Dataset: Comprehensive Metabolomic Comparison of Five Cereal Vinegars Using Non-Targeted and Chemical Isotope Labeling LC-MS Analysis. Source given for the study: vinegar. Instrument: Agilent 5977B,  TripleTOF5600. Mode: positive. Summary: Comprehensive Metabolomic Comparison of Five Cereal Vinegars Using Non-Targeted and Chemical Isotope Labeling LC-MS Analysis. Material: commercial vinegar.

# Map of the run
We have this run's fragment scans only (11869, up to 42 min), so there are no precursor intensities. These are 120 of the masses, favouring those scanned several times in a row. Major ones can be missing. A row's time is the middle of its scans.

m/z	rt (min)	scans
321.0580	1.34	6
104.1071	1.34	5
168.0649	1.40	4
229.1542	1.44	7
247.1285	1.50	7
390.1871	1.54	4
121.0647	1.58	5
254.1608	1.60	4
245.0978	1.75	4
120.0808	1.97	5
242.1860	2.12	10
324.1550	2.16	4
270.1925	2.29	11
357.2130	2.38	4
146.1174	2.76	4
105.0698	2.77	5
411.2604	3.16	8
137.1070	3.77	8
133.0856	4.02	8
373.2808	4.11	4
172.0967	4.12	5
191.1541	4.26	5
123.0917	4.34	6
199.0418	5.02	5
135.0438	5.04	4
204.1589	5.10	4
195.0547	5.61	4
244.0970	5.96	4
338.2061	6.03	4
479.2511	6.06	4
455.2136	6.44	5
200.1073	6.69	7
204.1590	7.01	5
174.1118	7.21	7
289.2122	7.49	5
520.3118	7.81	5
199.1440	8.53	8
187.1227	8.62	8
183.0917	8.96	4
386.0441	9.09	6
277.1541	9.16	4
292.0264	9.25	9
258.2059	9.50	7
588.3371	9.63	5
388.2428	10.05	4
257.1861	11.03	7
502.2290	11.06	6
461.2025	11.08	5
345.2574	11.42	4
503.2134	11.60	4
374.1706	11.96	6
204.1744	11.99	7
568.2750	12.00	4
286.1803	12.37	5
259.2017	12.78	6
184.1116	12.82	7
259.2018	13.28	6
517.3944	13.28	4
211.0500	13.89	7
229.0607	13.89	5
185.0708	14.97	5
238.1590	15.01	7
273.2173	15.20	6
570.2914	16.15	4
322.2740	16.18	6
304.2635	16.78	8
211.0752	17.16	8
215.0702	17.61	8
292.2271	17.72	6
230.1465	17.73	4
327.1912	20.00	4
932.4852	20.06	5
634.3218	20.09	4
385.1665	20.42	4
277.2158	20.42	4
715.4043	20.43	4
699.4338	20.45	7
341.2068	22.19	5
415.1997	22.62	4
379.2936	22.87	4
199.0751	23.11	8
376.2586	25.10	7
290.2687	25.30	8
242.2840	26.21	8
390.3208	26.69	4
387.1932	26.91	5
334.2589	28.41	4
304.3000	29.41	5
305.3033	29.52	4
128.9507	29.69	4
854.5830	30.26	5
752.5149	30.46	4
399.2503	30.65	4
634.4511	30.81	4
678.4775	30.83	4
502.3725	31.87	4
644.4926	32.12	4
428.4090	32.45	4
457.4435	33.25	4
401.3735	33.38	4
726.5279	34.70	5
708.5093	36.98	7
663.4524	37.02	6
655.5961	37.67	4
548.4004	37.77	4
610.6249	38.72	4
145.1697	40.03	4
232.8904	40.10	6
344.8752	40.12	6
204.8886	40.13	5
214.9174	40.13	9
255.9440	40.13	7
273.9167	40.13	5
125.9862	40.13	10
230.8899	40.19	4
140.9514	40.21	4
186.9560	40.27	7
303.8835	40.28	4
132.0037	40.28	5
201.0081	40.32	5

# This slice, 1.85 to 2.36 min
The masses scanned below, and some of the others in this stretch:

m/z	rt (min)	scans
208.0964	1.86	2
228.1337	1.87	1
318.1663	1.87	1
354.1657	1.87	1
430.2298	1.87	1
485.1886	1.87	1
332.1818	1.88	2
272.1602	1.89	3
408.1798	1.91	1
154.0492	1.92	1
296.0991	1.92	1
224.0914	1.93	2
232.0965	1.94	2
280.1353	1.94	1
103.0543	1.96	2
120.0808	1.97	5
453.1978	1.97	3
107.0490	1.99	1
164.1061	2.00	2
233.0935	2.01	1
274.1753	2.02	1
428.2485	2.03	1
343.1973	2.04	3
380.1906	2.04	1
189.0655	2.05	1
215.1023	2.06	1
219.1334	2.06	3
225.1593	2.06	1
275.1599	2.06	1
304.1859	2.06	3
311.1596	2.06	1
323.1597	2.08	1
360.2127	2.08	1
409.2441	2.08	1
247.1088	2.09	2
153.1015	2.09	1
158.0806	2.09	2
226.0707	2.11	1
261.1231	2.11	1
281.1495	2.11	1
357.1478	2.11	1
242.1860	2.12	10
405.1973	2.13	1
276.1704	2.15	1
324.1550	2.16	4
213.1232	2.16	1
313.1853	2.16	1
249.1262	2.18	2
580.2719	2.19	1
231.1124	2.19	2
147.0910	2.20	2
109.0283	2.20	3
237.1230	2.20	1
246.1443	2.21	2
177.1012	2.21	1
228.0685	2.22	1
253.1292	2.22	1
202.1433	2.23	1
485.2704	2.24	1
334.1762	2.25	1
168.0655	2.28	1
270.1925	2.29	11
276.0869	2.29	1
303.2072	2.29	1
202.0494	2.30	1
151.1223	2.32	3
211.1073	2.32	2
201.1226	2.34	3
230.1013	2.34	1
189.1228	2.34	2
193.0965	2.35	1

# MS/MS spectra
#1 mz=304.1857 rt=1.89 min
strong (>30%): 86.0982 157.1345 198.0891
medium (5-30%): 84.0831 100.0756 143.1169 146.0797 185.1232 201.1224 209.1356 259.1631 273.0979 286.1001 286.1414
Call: Ion formula C13H26N3O5+; adduct and structure open. This scan alone may not settle the call.

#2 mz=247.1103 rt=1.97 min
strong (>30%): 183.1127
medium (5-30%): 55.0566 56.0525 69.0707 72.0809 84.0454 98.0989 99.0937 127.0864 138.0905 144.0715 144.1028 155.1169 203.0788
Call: Tentative composition C10H19N2O3S+.
Annotated peaks: 69.0707 = C5H9+; 72.0809 = C4H10N+; 84.0454 = C4H6NO+; 127.0864 = C6H11N2O+; 138.0905 = C8H12NO+; 144.1028 = C7H14NO2+; 155.1169 = C8H15N2O+; 183.1127 = C9H15N2O2+

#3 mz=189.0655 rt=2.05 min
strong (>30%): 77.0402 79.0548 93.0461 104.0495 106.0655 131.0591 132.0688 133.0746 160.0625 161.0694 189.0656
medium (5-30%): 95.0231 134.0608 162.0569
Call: Ion formula C10H9N2O2+; adduct and structure open. May be an in-source fragment.
Annotated peaks: 79.0548 = C6H7+; 93.0461 = C5H5N2+; 95.0231 = C4H3N2O+; 104.0495 = C7H6N+; 106.0655 = C7H8N+; 134.0608 = C8H8NO+; 189.0656 = C10H9N2O2+ precursor

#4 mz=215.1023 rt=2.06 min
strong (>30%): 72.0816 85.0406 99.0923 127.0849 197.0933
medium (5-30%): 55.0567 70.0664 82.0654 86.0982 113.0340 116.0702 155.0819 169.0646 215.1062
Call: Likely formula C9H14N2O4 ([M+H]+, ion C9H15N2O4+). Class: Carboxylic acids and derivatives.
Annotated peaks: 70.0664 = C4H8N+; 72.0816 = C4H10N+; 82.0654 = C5H8N+; 85.0406 = C3H5N2O+; 99.0923 = C5H11N2+; 113.0340 = C4H5N2O2+; 116.0702 = C5H10NO2+; 155.0819 = C7H11N2O2+; 197.0933 = C9H13N2O3+

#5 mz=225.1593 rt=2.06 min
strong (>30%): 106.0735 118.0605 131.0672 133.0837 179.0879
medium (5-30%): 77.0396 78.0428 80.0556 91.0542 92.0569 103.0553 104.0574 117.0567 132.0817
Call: Tentative composition C12H21N2O2+. Much of the strong signal is not assigned to this ion.

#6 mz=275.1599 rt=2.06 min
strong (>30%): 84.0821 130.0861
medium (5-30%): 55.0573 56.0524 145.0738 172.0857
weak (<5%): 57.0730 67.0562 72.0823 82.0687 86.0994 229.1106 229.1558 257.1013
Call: Likely formula C12H22N2O5 ([M+H]+, ion C12H23N2O5+). Class: Carboxylic acids and derivatives.
Annotated peaks: 84.0821 = C5H10N+; 130.0861 = C6H12NO2+

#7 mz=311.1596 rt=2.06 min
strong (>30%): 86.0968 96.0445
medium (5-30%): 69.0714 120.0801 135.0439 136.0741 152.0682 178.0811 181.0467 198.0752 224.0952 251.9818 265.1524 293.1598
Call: Likely formula C15H22N2O5 ([M+H]+, ion C15H23N2O5+).
Annotated peaks: 86.0968 = C5H12N+; 96.0445 = C5H6NO+; 120.0801 = C8H10N+; 135.0439 = C8H7O2+; 198.0752 = C9H12NO4+
Chance of each structure for C15H22N2O5 [M+H]+: 18% CC(C)CC(N)C(=O)NC(Cc1ccc(O)c(O)c1)C(=O)O; 8% CCCCC(N)C(=O)NC(Cc1ccc(O)c(O)c1)C(=O)O; 4% CCC(C)C(N)C(=O)NC(Cc1ccc(O)c(O)c1)C(=O)O (in silico); 70% something else

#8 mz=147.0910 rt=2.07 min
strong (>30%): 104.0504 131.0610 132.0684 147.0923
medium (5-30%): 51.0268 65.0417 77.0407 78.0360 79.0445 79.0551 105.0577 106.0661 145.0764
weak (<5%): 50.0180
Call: Dimethylbenzimidazole, C9H10N2, [M+H]+, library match (level 2). SMILES c1c(C)c(C)cc2nc[nH]c12 No standard was run, so an isomer is possible. Compound class: Organoheterocyclic compounds / Benzimidazoles.
Annotated peaks: 79.0551 = C6H7+; 104.0504 = C7H6N+; 106.0661 = C7H8N+; 131.0610 = C8H7N2+; 147.0923 = C9H11N2+ precursor

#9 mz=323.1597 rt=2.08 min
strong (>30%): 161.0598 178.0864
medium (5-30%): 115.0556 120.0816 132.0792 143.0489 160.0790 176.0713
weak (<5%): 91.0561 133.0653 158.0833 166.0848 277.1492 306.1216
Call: Fragments with one fitting formula: 120.0816 C8H10N+, 115.0556 C9H7+. Ranked ion formulas (unconfirmed): C16H23N2O5+ 0.38.

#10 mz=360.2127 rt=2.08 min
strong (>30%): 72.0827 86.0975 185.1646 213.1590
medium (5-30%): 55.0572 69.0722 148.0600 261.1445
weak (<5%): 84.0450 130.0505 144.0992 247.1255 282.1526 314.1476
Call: Likely formula C16H29N3O6 ([M+H]+, ion C16H30N3O6+). Class: Polypeptides.
Annotated peaks: 84.0450 = C4H6NO+; 86.0975 = C5H12N+; 130.0505 = C5H8NO3+; 148.0600 = C5H10NO4+; 185.1646 = C10H21N2O+; 213.1590 = C11H21N2O2+; 261.1445 = C11H21N2O5+
Chance of each structure for C16H29N3O6 [M+H]+: 48% Ile-Val-Glu, CCC(C)C(N)C(=O)NC(C(=O)NC(CCC(=O)O)C(=O)O)C(C)C; 6% Leu-Val-Glu, CC(C)CC(N)C(=O)NC(C(=O)NC(CCC(=O)O)C(=O)O)C(C)C; 4% Val-Ile-Glu, CCC(C)C(NC(=O)C(N)C(C)C)C(=O)NC(CCC(=O)O)C(=O)O; 42% something else

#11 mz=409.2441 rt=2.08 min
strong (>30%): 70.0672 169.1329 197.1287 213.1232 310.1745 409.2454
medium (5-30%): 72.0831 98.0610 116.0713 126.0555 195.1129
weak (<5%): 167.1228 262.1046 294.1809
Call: Likely formula C20H32N4O5 ([M+H]+, ion C20H33N4O5+). Class: Polypeptides.
Annotated peaks: 98.0610 = C5H8NO+; 116.0713 = C5H10NO2+; 126.0555 = C6H8NO2+; 169.1329 = C9H17N2O+; 195.1129 = C10H15N2O2+; 197.1287 = C10H17N2O2+; 213.1232 = C10H17N2O3+; 310.1745 = C15H24N3O4+; 409.2454 = C20H33N4O5+ precursor
Chance of each structure for C20H32N4O5 [M+H]+: 22% CC(C)C(N)C(=O)N1CCCC1C(=O)N1CCCC1C(=O)N1CCCC1C(=O)O (in silico); 78% something else

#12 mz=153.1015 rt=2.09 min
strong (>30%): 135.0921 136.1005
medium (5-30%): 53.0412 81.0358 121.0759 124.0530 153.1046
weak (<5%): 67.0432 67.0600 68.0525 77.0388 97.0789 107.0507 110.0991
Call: Neutral losses: H2O to 135.0921. Ranked ion formulas (unconfirmed): C8H13N2O+ 0.94. If right, neutral C8H12N2O, [M+H]+. Assuming C8H13N2O+: peaks explained: 135.0921 C8H11N2+, 121.0759 C7H9N2+.

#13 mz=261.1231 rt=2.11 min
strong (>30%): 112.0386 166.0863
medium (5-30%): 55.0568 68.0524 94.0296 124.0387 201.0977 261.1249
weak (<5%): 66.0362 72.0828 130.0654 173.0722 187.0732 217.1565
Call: Tentative composition C14H17N2O3+.
Annotated peaks: 94.0296 = C5H4NO+; 112.0386 = C5H6NO2+; 124.0387 = C6H6NO2+; 130.0654 = C9H8N+; 166.0863 = C9H12NO2+; 173.0722 = C10H9N2O+; 261.1249 = C14H17N2O3+ precursor

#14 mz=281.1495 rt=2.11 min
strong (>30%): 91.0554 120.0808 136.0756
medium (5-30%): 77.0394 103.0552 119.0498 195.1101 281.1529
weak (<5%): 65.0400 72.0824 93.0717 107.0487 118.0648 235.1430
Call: Likely formula C14H20N2O4 ([M+H]+, ion C14H21N2O4+). Class: Carboxylic acids and derivatives.
Annotated peaks: 77.0394 = C6H5+; 91.0554 = C7H7+; 103.0552 = C8H7+; 118.0648 = C8H8N+; 119.0498 = C8H7O+; 120.0808 = C8H10N+; 136.0756 = C8H10NO+; 235.1430 = C13H19N2O2+; 281.1529 = C14H21N2O4+ precursor
Chance of each structure for C14H20N2O4 [M+H]+: 8% Val-Tyr, CC(C)C(N)C(=O)NC(Cc1ccc(O)cc1)C(=O)O; 3% 2-(5-aminopentanoylamino)-3-(4-hydroxyphenyl)propanoic acid, NCCCCC(=O)NC(Cc1ccc(O)cc1)C(=O)O; 89% something else

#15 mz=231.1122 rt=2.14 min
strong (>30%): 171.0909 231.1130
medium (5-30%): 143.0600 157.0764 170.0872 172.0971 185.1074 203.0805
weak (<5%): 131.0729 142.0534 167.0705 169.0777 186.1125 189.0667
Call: Likely formula C13H14N2O2 ([M+H]+, ion C13H15N2O2+).
Annotated peaks: 143.0600 = C9H7N2+; 157.0764 = C10H9N2+; 171.0909 = C11H11N2+; 185.1074 = C12H13N2+; 189.0667 = C10H9N2O2+; 203.0805 = C11H11N2O2+

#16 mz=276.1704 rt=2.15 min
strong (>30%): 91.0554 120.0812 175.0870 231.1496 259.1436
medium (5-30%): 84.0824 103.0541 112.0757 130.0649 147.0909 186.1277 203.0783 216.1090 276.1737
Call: Likely formula C15H21N3O2 ([M+H]+, ion C15H22N3O2+). Class: Carboxylic acids and derivatives.
Annotated peaks: 91.0554 = C7H7+; 103.0541 = C8H7+; 112.0757 = C6H10NO+; 120.0812 = C8H10N+; 130.0649 = C9H8N+; 147.0909 = C9H11N2+; 175.0870 = C10H11N2O+; 186.1277 = C13H16N+; 231.1496 = C14H19N2O+; 259.1436 = C15H19N2O2+; 276.1737 = C15H22N3O2+ precursor
Chance of each structure for C15H21N3O2 [M+H]+: 17% 3-(4-aminobutyl)-6-benzylpiperazine-2,5-dione, NCCCCC1NC(=O)C(Cc2ccccc2)NC1=O; 5% CC(C)(N)CC1NC(=O)C(Cc2ccccc2)NC1=O (in silico); 78% something else

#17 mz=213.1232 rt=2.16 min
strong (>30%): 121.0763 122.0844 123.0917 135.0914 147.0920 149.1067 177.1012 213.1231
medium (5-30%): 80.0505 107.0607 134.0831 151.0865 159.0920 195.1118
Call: Likely formula C10H16N2O3 ([M+H]+, ion C10H17N2O3+). Class: Diazines.
Annotated peaks: 80.0505 = C5H6N+; 107.0607 = C6H7N2+; 121.0763 = C7H9N2+; 123.0917 = C7H11N2+; 135.0914 = C8H11N2+; 147.0920 = C9H11N2+; 149.1067 = C9H13N2+; 151.0865 = C8H11N2O+; 159.0920 = C10H11N2+; 177.1012 = C10H13N2O+; 195.1118 = C10H15N2O2+; 213.1231 = C10H17N2O3+ precursor
Chance of each structure for C10H16N2O3 [M+H]+: 13% 4-(5,6-dimethylpyrazin-2-yl)butane-1,2,3-triol, Cc1ncc(CC(O)C(O)CO)nc1C; 6% Cc1cnc(C)c(CC(O)C(O)CO)n1 (in silico); 3% Cc1cnc(CC(O)C(O)CO)c(C)n1 (in silico); 78% something else

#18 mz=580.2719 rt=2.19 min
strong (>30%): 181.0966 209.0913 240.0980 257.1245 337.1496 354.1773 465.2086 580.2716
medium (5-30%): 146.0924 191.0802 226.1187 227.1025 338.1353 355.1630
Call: Likely formula C25H37N7O9 ([M+H]+, ion C25H38N7O9+).
Annotated peaks: 146.0924 = C5H12N3O2+; 181.0966 = C9H13N2O2+; 209.0913 = C10H13N2O3+; 226.1187 = C10H16N3O3+; 338.1353 = C15H20N3O6+; 580.2716 = C25H38N7O9+ precursor
Chance of each structure for C25H37N7O9 [M+H]+: 17% NC(=O)CCC(NC(=O)C1CCCN1C(=O)C1CCC(=O)N1)C(=O)NC(CCC(N)=O)C(=O)N1CCCC1C(=O)O (in silico); 83% something else

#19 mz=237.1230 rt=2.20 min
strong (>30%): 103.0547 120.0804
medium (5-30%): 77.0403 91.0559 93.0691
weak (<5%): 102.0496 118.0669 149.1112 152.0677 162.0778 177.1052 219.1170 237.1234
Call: Ranked ion formulas (unconfirmed): C12H17N2O3+ 0.56. If right, neutral C12H16N2O3, [M+H]+. Assuming C12H17N2O3+: assigned ions: 120.0804 C8H10N+, 103.0547 C8H7+, 93.0691 C7H9+.

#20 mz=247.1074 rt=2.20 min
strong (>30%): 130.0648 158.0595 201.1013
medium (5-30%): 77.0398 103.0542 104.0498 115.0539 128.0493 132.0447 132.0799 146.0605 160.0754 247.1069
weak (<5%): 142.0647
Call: Likely formula C13H14N2O3 ([M+H]+, ion C13H15N2O3+). Class: Carboxylic acids and derivatives.
Annotated peaks: 77.0398 = C6H5+; 103.0542 = C8H7+; 104.0498 = C7H6N+; 115.0539 = C9H7+; 128.0493 = C9H6N+; 130.0648 = C9H8N+; 132.0447 = C8H6NO+; 132.0799 = C9H10N+; 142.0647 = C10H8N+; 146.0605 = C9H8NO+; 158.0595 = C10H8NO+; 160.0754 = C10H10NO+; 201.1013 = C12H13N2O+; 247.1069 = C13H15N2O3+ precursor
Chance of each structure for C13H14N2O3 [M+H]+: 10% CC1NC(C(=O)O)CC12C(=O)Nc1ccccc12 (in silico); 3% CC1NC(C)C2(OC1=O)C(=O)Nc1ccccc12 (in silico); 87% something else

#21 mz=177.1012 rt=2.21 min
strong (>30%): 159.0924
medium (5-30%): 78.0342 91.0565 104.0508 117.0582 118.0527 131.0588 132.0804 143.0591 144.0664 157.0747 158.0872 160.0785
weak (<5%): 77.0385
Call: Elutes with scan 17, and the two masses fit one molecule, C10H16N2O3, as [M+H]+ there and [M+H-2H2O]+ here. The ion is then C10H13N2O+.
Annotated peaks: 77.0385 = C6H5+; 78.0342 = C5H4N+; 104.0508 = C7H6N+; 132.0804 = C9H10N+; 159.0924 = C10H11N2+

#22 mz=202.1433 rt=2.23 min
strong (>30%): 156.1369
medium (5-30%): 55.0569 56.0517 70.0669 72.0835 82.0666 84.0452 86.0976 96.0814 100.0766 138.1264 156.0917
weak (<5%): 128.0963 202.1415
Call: Ion formula C10H20NO3+; adduct and structure open. This scan alone may not settle the call.

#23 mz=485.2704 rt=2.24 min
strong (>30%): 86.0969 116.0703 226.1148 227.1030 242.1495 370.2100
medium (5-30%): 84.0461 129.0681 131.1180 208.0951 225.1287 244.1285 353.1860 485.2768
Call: Likely formula C21H36N6O7 ([M+H]+, ion C21H37N6O7+). Class: Polypeptides.
Annotated peaks: 86.0969 = C5H12N+; 116.0703 = C5H10NO2+; 131.1180 = C6H15N2O+; 225.1287 = C16H17O+; 226.1148 = C5H16N5O5+; 242.1495 = C11H20N3O3+; 244.1285 = C10H18N3O4+; 370.2100 = C16H28N5O5+; 485.2768 = C21H37N6O7+ precursor

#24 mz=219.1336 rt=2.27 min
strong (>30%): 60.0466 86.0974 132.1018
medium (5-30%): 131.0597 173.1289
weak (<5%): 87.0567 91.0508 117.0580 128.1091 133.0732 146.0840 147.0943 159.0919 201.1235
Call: Ion formula C9H19N2O4+; adduct and structure open.
Annotated peaks: 86.0974 = C5H12N+; 131.0597 = C8H7N2+; 132.1018 = C6H14NO2+; 173.1289 = C8H17N2O2+; 201.1235 = C9H17N2O3+

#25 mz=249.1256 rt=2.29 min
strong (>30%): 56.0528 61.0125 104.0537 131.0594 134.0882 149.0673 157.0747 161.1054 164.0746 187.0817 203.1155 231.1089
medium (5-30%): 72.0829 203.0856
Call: Neutral losses: C2H6O to 203.0856.

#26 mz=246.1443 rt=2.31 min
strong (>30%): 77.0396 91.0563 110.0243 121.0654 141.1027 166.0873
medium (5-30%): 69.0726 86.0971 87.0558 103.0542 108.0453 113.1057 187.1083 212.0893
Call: Tentative composition C10H20N3O4+. Class: Carboxylic acids and derivatives.
Annotated peaks: 77.0396 = C6H5+; 86.0971 = C5H12N+; 87.0558 = C3H7N2O+; 103.0542 = C8H7+; 108.0453 = C6H6NO+; 110.0243 = C5H4NO2+; 121.0654 = C8H9O+; 141.1027 = C7H13N2O+; 166.0873 = C9H12NO2+; 187.1083 = C8H15N2O3+
Chance of each structure for C10H19N3O4 [M+H]+: 20% Asn-Leu, CC(C)CC(NC(=O)C(N)CC(N)=O)C(=O)O; 16% Asparaginyl-Isoleucine, CCC(C)C(NC(=O)C(N)CC(N)=O)C(=O)O; 7% 2-[(2,4-diamino-4-oxobutanoyl)amino]hexanoic acid, CCCCC(NC(=O)C(N)CC(N)=O)C(=O)O; 5% leucylasparagine, CC(C)CC(N)C(=O)NC(CC(N)=O)C(=O)O; 52% something else

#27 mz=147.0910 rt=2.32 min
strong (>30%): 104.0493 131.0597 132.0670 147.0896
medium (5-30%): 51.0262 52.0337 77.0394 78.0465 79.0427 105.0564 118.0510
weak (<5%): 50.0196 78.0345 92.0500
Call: Fragments with one fitting formula: 104.0493 C7H6N+, 77.0394 C6H5+.

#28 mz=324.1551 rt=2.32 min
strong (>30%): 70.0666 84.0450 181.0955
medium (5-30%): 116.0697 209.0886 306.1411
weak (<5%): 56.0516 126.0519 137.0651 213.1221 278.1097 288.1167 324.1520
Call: Fragments with one fitting formula: 116.0697 C5H10NO2+, 84.0450 C4H6NO+. Often a marker: 84.0450 (glutamate or glutamine fragment); isomers are possible.

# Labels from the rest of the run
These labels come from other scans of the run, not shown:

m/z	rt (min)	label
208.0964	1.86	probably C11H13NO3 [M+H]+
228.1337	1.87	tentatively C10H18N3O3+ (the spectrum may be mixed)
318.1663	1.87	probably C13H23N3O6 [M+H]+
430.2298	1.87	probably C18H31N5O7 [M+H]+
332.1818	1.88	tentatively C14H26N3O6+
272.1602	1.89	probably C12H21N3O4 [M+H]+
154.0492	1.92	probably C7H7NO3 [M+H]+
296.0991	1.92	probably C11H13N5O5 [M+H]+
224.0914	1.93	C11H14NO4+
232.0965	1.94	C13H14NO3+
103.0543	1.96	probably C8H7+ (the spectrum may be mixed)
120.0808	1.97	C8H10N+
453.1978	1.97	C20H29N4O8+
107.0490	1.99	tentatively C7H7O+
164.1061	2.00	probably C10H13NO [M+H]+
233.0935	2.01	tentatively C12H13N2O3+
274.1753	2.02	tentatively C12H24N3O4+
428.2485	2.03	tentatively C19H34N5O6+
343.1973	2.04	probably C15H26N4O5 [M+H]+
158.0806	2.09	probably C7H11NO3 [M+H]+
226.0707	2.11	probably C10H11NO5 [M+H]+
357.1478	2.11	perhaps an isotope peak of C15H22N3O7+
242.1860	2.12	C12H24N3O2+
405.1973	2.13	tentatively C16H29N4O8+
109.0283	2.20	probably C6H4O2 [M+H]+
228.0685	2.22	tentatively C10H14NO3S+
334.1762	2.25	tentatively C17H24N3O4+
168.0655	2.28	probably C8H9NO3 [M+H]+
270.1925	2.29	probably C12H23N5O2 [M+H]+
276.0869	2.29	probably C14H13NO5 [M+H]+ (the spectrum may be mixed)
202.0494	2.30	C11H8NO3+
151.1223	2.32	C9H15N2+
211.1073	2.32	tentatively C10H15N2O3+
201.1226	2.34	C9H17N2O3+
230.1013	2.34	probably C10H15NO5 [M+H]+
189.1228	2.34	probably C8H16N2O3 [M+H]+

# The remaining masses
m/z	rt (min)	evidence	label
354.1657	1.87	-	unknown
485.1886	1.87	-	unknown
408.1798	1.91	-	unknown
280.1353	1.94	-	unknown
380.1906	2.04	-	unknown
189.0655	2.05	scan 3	C10H9N2O2+
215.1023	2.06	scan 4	probably C9H14N2O4 [M+H]+
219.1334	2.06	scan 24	C9H19N2O4+
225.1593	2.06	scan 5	tentatively C12H21N2O2+ (the spectrum may be mixed)
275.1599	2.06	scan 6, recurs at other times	probably C12H22N2O5 [M+H]+ (perhaps background, or a peak's tail)
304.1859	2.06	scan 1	probably C13H26N3O5+
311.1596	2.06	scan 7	probably C15H22N2O5 [M+H]+
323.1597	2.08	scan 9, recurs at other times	unknown (perhaps background, or a peak's tail)
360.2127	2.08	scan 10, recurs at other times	probably C16H29N3O6 [M+H]+ (perhaps background, or a peak's tail)
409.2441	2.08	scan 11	probably C20H32N4O5 [M+H]+
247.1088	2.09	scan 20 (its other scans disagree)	probably C13H14N2O3 [M+H]+
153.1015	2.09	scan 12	unknown
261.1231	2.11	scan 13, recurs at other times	tentatively C14H17N2O3+ (perhaps background, or a peak's tail)
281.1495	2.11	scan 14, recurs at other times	probably C14H20N2O4 [M+H]+ (perhaps background, or a peak's tail)
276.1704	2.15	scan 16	probably C15H21N3O2 [M+H]+
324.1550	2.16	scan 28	unknown
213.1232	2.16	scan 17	probably C10H16N2O3 [M+H]+
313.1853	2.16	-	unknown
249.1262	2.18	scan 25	unknown
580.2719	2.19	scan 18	probably C25H37N7O9 [M+H]+
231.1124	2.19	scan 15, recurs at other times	probably C13H14N2O2 [M+H]+ (perhaps background, or a peak's tail)
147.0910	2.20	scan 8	putatively Dimethylbenzimidazole, C9H10N2 [M+H]+
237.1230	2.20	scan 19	unknown
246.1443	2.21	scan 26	tentatively C10H20N3O4+
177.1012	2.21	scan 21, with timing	probably [M+H-2H2O]+ of the molecule that gives 213.1232 (C10H16N2O3)
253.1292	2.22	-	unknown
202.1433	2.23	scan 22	probably C10H20NO3+
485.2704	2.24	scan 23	probably C21H36N6O7 [M+H]+
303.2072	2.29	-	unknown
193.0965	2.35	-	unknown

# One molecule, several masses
- At 2.16 min, 2 masses probably come from one molecule, C10H16N2O3: 213.1232 [M+H]+ and 177.1012 [M+H-2H2O]+.